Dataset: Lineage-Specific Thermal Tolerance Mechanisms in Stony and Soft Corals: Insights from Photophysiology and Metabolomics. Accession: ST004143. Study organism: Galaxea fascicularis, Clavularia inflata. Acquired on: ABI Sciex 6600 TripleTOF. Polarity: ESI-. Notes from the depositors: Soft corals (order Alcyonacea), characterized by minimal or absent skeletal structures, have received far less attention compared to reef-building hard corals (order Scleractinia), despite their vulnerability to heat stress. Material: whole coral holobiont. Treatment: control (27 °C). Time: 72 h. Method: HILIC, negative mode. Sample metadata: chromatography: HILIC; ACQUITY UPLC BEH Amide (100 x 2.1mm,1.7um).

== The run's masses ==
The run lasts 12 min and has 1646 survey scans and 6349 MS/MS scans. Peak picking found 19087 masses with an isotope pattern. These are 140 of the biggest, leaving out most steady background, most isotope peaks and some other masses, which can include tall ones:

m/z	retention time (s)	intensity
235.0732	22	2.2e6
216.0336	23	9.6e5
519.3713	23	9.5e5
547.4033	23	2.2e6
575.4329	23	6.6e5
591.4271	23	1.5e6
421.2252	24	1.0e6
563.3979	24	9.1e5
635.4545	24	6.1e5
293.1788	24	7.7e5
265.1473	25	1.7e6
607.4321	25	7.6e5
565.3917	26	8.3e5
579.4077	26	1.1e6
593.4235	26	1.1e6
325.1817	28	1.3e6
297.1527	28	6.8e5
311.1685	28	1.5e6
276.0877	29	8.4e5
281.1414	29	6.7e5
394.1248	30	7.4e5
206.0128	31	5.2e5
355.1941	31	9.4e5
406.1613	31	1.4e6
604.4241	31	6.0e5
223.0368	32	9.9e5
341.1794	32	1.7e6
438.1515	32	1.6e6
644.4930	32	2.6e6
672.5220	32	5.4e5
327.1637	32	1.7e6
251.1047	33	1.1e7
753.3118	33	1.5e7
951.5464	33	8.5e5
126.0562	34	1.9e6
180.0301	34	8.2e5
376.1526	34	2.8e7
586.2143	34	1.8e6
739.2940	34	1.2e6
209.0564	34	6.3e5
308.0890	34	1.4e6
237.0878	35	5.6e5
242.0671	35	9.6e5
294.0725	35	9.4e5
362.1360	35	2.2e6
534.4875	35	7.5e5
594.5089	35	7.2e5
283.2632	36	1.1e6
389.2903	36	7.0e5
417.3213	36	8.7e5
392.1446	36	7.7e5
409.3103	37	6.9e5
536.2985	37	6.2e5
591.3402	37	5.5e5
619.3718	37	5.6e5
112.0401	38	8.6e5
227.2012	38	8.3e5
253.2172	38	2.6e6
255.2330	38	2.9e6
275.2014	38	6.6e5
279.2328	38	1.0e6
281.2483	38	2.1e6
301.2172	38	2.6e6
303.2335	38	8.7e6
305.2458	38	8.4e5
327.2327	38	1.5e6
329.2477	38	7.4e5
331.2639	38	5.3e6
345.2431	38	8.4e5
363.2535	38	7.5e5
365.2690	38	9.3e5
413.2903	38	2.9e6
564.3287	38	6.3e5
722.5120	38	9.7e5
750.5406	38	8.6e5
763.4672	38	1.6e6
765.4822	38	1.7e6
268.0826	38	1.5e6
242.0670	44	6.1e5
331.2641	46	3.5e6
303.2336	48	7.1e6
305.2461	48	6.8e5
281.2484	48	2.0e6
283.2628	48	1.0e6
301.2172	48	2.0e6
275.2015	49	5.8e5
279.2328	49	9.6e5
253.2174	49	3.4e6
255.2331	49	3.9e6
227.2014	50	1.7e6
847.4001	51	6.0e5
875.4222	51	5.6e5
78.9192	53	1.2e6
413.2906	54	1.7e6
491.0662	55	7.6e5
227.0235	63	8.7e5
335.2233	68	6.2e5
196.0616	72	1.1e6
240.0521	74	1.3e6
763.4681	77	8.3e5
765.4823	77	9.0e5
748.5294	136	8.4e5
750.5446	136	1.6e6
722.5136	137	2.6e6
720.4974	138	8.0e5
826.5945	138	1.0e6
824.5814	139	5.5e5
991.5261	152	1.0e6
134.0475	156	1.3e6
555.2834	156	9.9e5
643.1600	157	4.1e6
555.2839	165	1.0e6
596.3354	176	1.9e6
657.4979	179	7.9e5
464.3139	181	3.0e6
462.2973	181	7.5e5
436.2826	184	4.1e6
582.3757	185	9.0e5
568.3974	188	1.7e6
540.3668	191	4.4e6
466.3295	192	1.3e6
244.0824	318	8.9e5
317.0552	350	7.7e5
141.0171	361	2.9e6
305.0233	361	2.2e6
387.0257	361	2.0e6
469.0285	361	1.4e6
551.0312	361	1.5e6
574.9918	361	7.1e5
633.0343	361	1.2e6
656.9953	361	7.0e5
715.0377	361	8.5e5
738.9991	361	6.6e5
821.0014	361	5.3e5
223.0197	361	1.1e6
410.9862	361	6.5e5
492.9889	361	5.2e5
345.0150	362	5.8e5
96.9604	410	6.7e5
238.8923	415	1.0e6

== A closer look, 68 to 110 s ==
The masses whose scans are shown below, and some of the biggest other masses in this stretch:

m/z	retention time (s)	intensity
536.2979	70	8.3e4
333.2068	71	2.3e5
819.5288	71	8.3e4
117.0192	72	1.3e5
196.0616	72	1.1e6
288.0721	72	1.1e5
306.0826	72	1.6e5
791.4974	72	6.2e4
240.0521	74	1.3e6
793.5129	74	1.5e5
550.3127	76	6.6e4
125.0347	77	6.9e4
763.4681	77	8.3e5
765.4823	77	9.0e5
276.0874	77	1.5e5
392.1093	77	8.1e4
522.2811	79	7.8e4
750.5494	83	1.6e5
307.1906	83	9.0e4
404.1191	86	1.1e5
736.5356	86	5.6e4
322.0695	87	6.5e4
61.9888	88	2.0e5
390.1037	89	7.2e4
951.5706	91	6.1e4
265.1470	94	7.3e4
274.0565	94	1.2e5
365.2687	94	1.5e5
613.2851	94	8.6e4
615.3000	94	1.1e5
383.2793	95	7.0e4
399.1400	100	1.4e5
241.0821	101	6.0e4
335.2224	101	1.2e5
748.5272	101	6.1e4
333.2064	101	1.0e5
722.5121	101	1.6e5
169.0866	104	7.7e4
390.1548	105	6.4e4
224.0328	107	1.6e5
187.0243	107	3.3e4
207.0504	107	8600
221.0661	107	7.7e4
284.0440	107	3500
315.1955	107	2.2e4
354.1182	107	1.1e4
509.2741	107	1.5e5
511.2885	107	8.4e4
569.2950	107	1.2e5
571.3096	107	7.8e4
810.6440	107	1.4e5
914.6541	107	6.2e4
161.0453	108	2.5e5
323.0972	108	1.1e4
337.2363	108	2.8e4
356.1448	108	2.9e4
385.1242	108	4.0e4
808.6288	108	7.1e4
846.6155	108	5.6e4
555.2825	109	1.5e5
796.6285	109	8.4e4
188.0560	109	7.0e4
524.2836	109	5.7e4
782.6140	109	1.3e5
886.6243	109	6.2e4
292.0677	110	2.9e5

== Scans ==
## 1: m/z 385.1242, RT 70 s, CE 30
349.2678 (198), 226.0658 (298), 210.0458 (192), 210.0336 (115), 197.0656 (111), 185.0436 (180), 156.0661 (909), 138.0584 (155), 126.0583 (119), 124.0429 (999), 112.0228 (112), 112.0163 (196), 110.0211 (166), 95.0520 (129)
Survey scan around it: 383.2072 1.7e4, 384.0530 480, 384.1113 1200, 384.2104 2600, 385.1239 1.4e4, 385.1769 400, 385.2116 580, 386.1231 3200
Not annotated.

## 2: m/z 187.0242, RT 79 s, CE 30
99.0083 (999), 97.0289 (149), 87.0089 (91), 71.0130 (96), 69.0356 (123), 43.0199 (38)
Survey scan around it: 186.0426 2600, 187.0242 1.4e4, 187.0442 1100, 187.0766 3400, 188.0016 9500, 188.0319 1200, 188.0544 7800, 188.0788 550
Ion formula C7H7O6-; adduct and structure open. Estimated probability 1.00.
Fragment ions: m/z 69.0356 C4H5O- (loss of C3H2O5) | m/z 71.0130 C3H3O2- (loss of C4H4O4) | m/z 87.0089 C3H3O3- (loss of C4H4O3) | m/z 97.0289 C5H5O2- (loss of C2H2O4) | m/z 99.0083 C4H3O3- (loss of C3H4O3)

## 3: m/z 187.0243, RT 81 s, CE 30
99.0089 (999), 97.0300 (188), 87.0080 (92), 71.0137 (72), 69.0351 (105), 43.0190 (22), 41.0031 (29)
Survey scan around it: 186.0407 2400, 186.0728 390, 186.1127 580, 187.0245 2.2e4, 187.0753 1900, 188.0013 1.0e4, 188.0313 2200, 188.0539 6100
Likely formula C7H8O6 ([M-H]-, ion C7H7O6-). Estimated probability 0.98.
Fragment ions: m/z 69.0351 C4H5O- (loss of C3H2O5) | m/z 71.0137 C3H3O2- (loss of C4H4O4) | m/z 87.0080 C3H3O3- (loss of C4H4O3) | m/z 97.0300 C5H5O2- (loss of C2H2O4) | m/z 99.0089 C4H3O3- (loss of C3H4O3)
Ranked candidates for C7H8O6 [M-H]-: 2,4-dioxoheptanedioic acid, O=C(O)CCC(=O)CC(=O)C(=O)O (in silico) 12% | 2,4-dihydroxy-6-methylidene-5-oxooxane-2-carboxylic acid, C=C1OC(O)(C(=O)O)CC(O)C1=O 4% | something else 84%

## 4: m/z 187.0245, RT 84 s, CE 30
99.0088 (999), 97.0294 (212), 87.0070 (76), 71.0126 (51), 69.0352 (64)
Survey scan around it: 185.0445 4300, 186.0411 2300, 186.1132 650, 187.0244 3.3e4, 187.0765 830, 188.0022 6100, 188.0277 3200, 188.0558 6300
Ion formula C7H7O6-; adduct and structure open. Estimated probability 1.00.
Fragment ions: m/z 69.0352 C4H5O- (loss of C3H2O5) | m/z 71.0126 C3H3O2- (loss of C4H4O4) | m/z 87.0070 C3H3O3- (loss of C4H4O3) | m/z 97.0294 C5H5O2- (loss of C2H2O4) | m/z 99.0088 C4H3O3- (loss of C3H4O3)

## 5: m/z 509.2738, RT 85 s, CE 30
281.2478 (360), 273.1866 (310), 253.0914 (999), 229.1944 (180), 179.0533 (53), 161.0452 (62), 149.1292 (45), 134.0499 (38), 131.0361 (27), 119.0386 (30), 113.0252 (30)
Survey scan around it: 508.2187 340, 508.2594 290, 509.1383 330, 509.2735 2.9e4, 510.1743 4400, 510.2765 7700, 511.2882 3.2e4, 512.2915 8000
Probably MGMG 18:5, C27H42O9, as [M-H]-. Estimated probability 0.79.
Fragment ions: m/z 161.0452 C6H9O5- | m/z 229.1944 C17H25- | m/z 253.0914 C9H17O8- | m/z 273.1866 C18H25O2- | m/z 281.2478 C18H33O2-

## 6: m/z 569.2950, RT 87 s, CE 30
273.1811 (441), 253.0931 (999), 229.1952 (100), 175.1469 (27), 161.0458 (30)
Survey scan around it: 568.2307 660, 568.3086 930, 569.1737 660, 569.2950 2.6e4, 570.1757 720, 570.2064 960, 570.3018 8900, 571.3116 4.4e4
Appears at about the same time as scan 5, and the two masses fit one molecule, C27H42O9, as [M-H]- there and [M+CH3COO]- here. That would make the ion C29H45O11-.
Fragment ions: m/z 229.1952 C17H25- | m/z 253.0931 C9H17O8-

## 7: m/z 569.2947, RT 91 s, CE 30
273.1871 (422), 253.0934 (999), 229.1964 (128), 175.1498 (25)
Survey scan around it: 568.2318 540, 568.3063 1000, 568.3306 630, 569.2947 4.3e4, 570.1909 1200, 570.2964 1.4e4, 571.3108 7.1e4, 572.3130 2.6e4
Elutes with scan 5, and the two masses fit one molecule, C27H42O9, as [M-H]- there and [M+CH3COO]- here. A weak lead: MGMG 18:5, C27H42O9, [M+CH3COO]-. Estimated probability 0.57.
Fragment ions: m/z 229.1964 C17H25- | m/z 253.0934 C9H17O8- | m/z 273.1871 C18H25O2-

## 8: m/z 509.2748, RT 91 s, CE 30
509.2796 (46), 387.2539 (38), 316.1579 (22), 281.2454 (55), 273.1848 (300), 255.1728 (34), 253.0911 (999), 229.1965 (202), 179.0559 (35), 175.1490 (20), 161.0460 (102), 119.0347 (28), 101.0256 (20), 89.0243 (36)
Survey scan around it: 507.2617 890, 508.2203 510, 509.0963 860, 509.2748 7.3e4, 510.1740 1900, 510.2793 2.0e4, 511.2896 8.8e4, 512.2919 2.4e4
Probably MGMG 18:5, C27H42O9, as [M-H]-. Estimated probability 0.80.
Fragment ions: m/z 161.0460 C6H9O5- | m/z 229.1965 C17H25- | m/z 253.0911 C9H17O8- | m/z 273.1848 C18H25O2- | m/z 281.2454 C18H33O2- | m/z 509.2796 precursor

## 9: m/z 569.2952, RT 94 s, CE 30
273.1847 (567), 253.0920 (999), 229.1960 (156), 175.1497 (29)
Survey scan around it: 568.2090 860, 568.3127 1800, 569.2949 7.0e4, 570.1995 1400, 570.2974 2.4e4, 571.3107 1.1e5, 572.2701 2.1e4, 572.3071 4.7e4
Comes out with scan 5, and the two masses fit one molecule, C27H42O9, as [M-H]- there and [M+CH3COO]- here. A weak lead: MGMG 18:5, C27H42O9, [M+CH3COO]-. Estimated probability 0.57.
Fragment ions: m/z 229.1960 C17H25- | m/z 253.0920 C9H17O8- | m/z 273.1847 C18H25O2-

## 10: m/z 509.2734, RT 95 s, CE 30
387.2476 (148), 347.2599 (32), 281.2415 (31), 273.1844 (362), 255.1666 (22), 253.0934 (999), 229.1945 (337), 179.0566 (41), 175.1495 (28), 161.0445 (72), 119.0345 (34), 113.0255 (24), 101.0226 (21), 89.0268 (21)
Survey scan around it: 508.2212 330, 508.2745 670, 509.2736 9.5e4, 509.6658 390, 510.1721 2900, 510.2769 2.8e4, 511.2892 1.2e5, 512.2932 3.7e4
Probably MGMG 18:5, C27H42O9, as [M-H]-. Estimated probability 0.80.
Fragment ions: m/z 161.0445 C6H9O5- | m/z 179.0566 C6H11O6- | m/z 229.1945 C17H25- | m/z 253.0934 C9H17O8- | m/z 273.1844 C18H25O2-

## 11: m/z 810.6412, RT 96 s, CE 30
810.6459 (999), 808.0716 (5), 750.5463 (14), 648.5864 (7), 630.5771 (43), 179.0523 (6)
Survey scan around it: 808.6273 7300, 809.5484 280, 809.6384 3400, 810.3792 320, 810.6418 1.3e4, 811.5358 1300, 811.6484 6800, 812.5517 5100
Likely formula C47H89NO9 ([M-H]-, ion C47H88NO9-). A better scan would help confirm this. Estimated probability 0.91.
Fragment ions: m/z 630.5771 C41H76NO3- (loss of C6H12O6) | m/z 810.6459 precursor

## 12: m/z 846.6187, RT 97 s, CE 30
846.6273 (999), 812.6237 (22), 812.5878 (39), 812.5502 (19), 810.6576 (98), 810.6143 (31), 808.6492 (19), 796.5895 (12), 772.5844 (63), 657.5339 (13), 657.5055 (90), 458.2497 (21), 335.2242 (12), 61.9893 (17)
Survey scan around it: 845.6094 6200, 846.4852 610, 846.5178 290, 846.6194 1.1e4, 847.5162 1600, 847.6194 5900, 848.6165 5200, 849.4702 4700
Elutes with scan 11, and the two masses fit one molecule, C47H89NO9, as [M-H]- there and [M+Cl]- here. So this ion is probably C47H89ClNO9-.
Fragment ions: m/z 335.2242 C20H31O4- | m/z 657.5339 C38H73O8- (loss of C9H16ClNO) | m/z 772.5844 C44H83ClNO7- (loss of C3H6O2) | m/z 796.5895 C46H83ClNO7- | m/z 812.5878 C46H83ClNO8- | m/z 846.6273 precursor

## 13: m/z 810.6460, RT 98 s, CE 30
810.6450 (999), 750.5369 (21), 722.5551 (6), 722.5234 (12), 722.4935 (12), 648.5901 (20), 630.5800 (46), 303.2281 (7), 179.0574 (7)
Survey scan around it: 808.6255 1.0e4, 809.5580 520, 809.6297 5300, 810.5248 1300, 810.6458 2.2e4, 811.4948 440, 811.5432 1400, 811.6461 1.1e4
Probably HexCer 41:2;O3, C47H89NO9, as [M-H]-. Estimated probability 0.82.
Fragment ions: m/z 179.0574 C6H11O6- | m/z 630.5800 C41H76NO3- (loss of C6H12O6) | m/z 648.5901 C41H78NO4- (loss of C6H10O5) | m/z 722.5551 C42H76NO8- (loss of C5H12O) | m/z 810.6450 precursor

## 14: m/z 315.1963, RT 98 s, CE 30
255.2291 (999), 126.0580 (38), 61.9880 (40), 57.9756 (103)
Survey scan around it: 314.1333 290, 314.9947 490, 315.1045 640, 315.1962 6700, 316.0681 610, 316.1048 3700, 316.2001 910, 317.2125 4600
Ion formula C20H27O3-; adduct and structure open. A better scan would help confirm this. Some main peaks are unassigned, so the spectrum may be mixed.

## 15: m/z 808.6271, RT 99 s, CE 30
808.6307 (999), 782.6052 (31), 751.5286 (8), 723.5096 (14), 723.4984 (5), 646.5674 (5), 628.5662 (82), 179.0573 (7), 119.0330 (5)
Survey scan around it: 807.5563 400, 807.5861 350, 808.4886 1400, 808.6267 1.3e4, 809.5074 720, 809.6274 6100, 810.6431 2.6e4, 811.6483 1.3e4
Likely formula C47H87NO9 ([M-H]-, ion C47H86NO9-). A better scan would help confirm this. Estimated probability 0.86.
Fragment ions: m/z 179.0573 C6H11O6- | m/z 628.5662 C41H74NO3- (loss of C6H12O6) | m/z 808.6307 precursor

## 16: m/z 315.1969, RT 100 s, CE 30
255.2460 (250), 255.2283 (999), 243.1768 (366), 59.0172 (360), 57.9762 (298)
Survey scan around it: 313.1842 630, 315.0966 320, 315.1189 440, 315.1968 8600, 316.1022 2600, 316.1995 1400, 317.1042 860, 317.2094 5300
Best ion formula, uncertain: C20H27O3-. Some main peaks are unassigned, so the spectrum may be mixed.

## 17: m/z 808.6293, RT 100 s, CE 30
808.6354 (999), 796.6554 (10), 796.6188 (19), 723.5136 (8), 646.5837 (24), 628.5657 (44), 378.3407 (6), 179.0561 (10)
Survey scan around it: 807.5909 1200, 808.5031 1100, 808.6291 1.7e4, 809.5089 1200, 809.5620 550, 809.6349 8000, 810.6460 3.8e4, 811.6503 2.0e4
Probably HexCer 41:3;O3, C47H87NO9, as [M-H]-. Estimated probability 0.82.
Fragment ions: m/z 179.0561 C6H11O6- | m/z 378.3407 C24H44NO2- | m/z 628.5657 C41H74NO3- (loss of C6H12O6) | m/z 808.6354 precursor

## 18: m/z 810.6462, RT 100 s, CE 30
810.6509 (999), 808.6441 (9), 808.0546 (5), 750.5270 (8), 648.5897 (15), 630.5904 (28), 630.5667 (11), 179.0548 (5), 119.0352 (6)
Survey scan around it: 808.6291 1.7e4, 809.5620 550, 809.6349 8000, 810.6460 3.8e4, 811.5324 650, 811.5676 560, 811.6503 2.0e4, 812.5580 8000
Probably HexCer 41:2;O3, C47H89NO9, as [M-H]-. Estimated probability 0.87.
Fragment ions: m/z 119.0352 C4H7O4- | m/z 179.0548 C6H11O6- | m/z 648.5897 C41H78NO4- (loss of C6H10O5)

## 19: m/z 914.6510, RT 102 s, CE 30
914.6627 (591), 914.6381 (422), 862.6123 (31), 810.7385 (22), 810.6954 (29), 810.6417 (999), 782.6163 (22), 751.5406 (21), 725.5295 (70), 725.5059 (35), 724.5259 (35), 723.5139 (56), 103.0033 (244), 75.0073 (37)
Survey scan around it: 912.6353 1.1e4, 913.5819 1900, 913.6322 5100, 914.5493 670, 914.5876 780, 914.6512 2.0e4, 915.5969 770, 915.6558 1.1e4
Best ion formula, uncertain: C50H93NO11P-. Another ion of the same compound would help confirm this.

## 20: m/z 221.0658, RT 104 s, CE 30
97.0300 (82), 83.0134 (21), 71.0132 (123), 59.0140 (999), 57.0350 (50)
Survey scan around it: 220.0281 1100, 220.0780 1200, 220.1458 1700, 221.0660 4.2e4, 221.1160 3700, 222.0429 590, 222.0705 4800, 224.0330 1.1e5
Likely formula C6H10O5 ([M+CH3COO]-, ion C8H13O7-). Another ion of the same compound would help confirm this. Estimated probability 0.81.
Fragment ions: m/z 57.0350 C3H5O- (loss of C5H8O6) | m/z 59.0140 C2H3O2- (loss of C6H10O5) | m/z 71.0132 C3H3O2- (loss of C5H10O5) | m/z 97.0300 C5H5O2- (loss of C3H8O5)

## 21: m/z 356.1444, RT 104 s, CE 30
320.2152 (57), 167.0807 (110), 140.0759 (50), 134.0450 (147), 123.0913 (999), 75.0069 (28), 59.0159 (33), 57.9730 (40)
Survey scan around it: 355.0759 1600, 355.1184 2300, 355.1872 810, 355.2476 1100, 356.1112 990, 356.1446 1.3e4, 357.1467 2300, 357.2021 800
Tentative formulas, best first: C15H22N3O7- 0.14.

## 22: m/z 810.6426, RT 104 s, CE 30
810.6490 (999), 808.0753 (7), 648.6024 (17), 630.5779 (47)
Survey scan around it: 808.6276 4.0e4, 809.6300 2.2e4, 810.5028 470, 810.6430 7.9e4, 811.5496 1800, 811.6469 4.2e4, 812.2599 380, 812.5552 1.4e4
Likely formula C47H89NO9 ([M-H]-, ion C47H88NO9-). Estimated probability 0.98.
Fragment ions: m/z 630.5779 C41H76NO3- (loss of C6H12O6) | m/z 648.6024 C45H78NO- | m/z 810.6490 precursor

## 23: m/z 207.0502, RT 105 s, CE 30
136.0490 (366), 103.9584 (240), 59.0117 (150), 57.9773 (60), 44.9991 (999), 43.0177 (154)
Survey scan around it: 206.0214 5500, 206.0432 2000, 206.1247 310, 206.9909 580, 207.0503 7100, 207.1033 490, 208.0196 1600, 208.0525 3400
Elutes with scan 20, and the two masses fit one molecule, C6H10O5, as [M+CH3COO]- there and [M+HCOO]- here. From this scan alone: Mass differences fit C6H10O5 to 44.9991. Fragments with one fitting formula: 43.0177 C2H3O-.

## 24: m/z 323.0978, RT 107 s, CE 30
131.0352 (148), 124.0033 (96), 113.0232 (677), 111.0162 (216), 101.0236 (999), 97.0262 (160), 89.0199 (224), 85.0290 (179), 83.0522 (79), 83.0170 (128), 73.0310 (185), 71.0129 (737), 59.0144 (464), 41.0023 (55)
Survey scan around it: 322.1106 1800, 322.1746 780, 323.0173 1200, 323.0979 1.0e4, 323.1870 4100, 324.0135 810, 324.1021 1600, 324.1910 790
Comes out with scan 20, and together they fit one molecule, C6H10O5, as [M+CH3COO]- there and [2M-H]- here. So this ion is probably C12H19O10-.
Fragment ions: m/z 41.0023 C2HO- | m/z 59.0144 C2H3O2- | m/z 71.0129 C3H3O2- | m/z 85.0290 C4H5O2- | m/z 101.0236 C4H5O3- | m/z 113.0232 C5H5O3- | m/z 131.0352 C5H7O4- (loss of C7H12O6)
Ranked candidates for C12H20O10 [M-H]-: OC1C2COC3OC(COC(O2)C(O)C1O)C(O)C(O)C3O 17% | OCC1OC(O)C(O)C(O)C1OC1OC2COC(C2O)C1O 3% | something else 80%

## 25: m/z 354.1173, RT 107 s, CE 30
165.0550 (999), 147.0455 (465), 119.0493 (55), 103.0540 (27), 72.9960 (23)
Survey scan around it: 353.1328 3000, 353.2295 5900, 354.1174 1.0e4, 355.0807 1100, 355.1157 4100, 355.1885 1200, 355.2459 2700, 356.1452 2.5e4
Tentative formulas, best first: C16H20NO8- 0.75; C20H17FNO4- 0.18. If right, neutral C16H21NO8, [M-H]-. Under C16H20NO8-: fragment formulas: 165.0550 C9H9O3-, 147.0455 C9H7O2-, 119.0493 C8H7O-.

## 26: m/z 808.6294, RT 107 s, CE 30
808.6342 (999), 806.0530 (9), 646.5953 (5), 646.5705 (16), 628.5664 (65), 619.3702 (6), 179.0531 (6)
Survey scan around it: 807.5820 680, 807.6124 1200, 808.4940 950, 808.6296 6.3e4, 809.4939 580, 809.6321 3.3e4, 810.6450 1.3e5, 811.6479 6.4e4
Likely formula C47H87NO9 ([M-H]-, ion C47H86NO9-). Estimated probability 0.97. Likely class: Sphingolipids.
Fragment ions: m/z 628.5664 C41H74NO3- (loss of C6H12O6) | m/z 808.6342 precursor

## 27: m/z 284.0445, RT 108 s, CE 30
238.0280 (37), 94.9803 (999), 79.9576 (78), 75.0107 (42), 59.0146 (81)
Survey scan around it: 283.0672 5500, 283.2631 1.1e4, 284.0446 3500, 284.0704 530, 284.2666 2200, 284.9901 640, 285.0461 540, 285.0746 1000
Fragments with one fitting formula: 59.0146 C2H3O2-. Tentative formulas, best first: C8H14NO8S- 0.26.

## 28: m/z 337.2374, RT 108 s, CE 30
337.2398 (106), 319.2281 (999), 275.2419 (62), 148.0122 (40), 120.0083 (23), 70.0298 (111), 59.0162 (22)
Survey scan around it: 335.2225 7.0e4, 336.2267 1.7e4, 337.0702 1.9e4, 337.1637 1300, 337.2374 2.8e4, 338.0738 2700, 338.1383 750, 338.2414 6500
Ion formula C20H33O4-; adduct and structure open. Another ion of the same compound would help confirm this. Estimated probability 0.95.
Fragment ions: m/z 319.2281 C20H31O3- (loss of H2O) | m/z 337.2398 precursor

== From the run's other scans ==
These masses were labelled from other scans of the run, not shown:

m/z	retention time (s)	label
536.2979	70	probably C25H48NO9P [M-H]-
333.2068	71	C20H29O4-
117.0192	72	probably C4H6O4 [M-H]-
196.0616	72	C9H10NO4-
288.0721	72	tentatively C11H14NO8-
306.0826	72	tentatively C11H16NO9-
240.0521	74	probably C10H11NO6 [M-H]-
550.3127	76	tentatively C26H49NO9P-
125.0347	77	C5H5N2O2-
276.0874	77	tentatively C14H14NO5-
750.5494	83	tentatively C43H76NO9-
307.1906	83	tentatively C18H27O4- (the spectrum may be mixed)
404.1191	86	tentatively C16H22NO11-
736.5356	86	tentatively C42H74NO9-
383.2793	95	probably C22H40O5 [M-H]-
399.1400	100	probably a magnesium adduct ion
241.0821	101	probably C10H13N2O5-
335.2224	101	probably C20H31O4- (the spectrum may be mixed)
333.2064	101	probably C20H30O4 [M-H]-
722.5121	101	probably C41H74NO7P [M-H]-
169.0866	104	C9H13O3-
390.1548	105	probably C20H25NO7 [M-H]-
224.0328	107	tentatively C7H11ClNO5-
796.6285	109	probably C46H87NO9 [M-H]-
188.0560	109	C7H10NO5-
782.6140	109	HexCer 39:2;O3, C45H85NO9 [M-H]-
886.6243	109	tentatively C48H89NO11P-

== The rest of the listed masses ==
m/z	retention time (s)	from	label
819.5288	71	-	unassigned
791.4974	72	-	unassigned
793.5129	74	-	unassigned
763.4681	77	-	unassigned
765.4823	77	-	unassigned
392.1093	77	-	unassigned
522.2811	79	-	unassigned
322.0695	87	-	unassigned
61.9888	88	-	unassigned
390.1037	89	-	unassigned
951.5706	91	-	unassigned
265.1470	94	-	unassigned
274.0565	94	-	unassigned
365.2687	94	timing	probably [M-H-H2O]- of the molecule that gives 383.2793 (C22H40O5)
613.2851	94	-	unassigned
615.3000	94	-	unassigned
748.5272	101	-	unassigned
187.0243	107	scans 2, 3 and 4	probably C7H8O6 [M-H]-
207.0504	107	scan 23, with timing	probably [M+HCOO]- of the molecule that gives 221.0661 (C6H10O5)
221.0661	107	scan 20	probably C6H10O5 [M+CH3COO]-
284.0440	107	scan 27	unassigned
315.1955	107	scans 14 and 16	probably C20H27O3- (the spectrum may be mixed)
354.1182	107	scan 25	unassigned
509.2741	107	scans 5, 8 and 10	likely MGMG 18:5, C27H42O9 [M-H]-
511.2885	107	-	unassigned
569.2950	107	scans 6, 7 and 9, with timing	probably [M+CH3COO]- of the molecule that gives 509.2741 (likely MGMG 18:5)
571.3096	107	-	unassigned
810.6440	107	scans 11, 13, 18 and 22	likely HexCer 41:2;O3, C47H89NO9 [M-H]-
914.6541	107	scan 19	tentatively C50H93NO11P-
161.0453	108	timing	probably [M-H]- of the molecule that gives 221.0661 (C6H10O5)
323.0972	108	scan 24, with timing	probably [2M-H]- of the molecule that gives 221.0661 (C6H10O5)
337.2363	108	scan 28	probably C20H33O4-
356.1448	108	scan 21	unassigned
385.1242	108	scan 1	unassigned
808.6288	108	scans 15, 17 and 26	likely HexCer 41:3;O3, C47H87NO9 [M-H]-
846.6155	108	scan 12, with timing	probably [M+Cl]- of the molecule that gives 810.6440 (likely HexCer 41:2;O3)
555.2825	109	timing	probably [M+HCOO]- of the molecule that gives 509.2741 (likely MGMG 18:5)
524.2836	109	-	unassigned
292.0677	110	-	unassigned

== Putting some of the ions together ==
- At 95 s, 2 masses probably come from one molecule, C22H40O5: 383.2793 [M-H]- and 365.2687 [M-H-H2O]-.
- At 107 s, 3 masses probably come from one molecule, likely MGMG 18:5 (C27H42O9): 509.2741 [M-H]-, 555.2825 [M+HCOO]- and 569.2950 [M+CH3COO]-.
- At 107 s, 2 masses probably come from one molecule, likely HexCer 41:2;O3 (C47H89NO9): 810.6440 [M-H]- and 846.6155 [M+Cl]-.
- At 107 s, 4 masses probably come from one molecule, C6H10O5: 221.0661 [M+CH3COO]-, 161.0453 [M-H]-, 207.0504 [M+HCOO]- and 323.0972 [2M-H]-.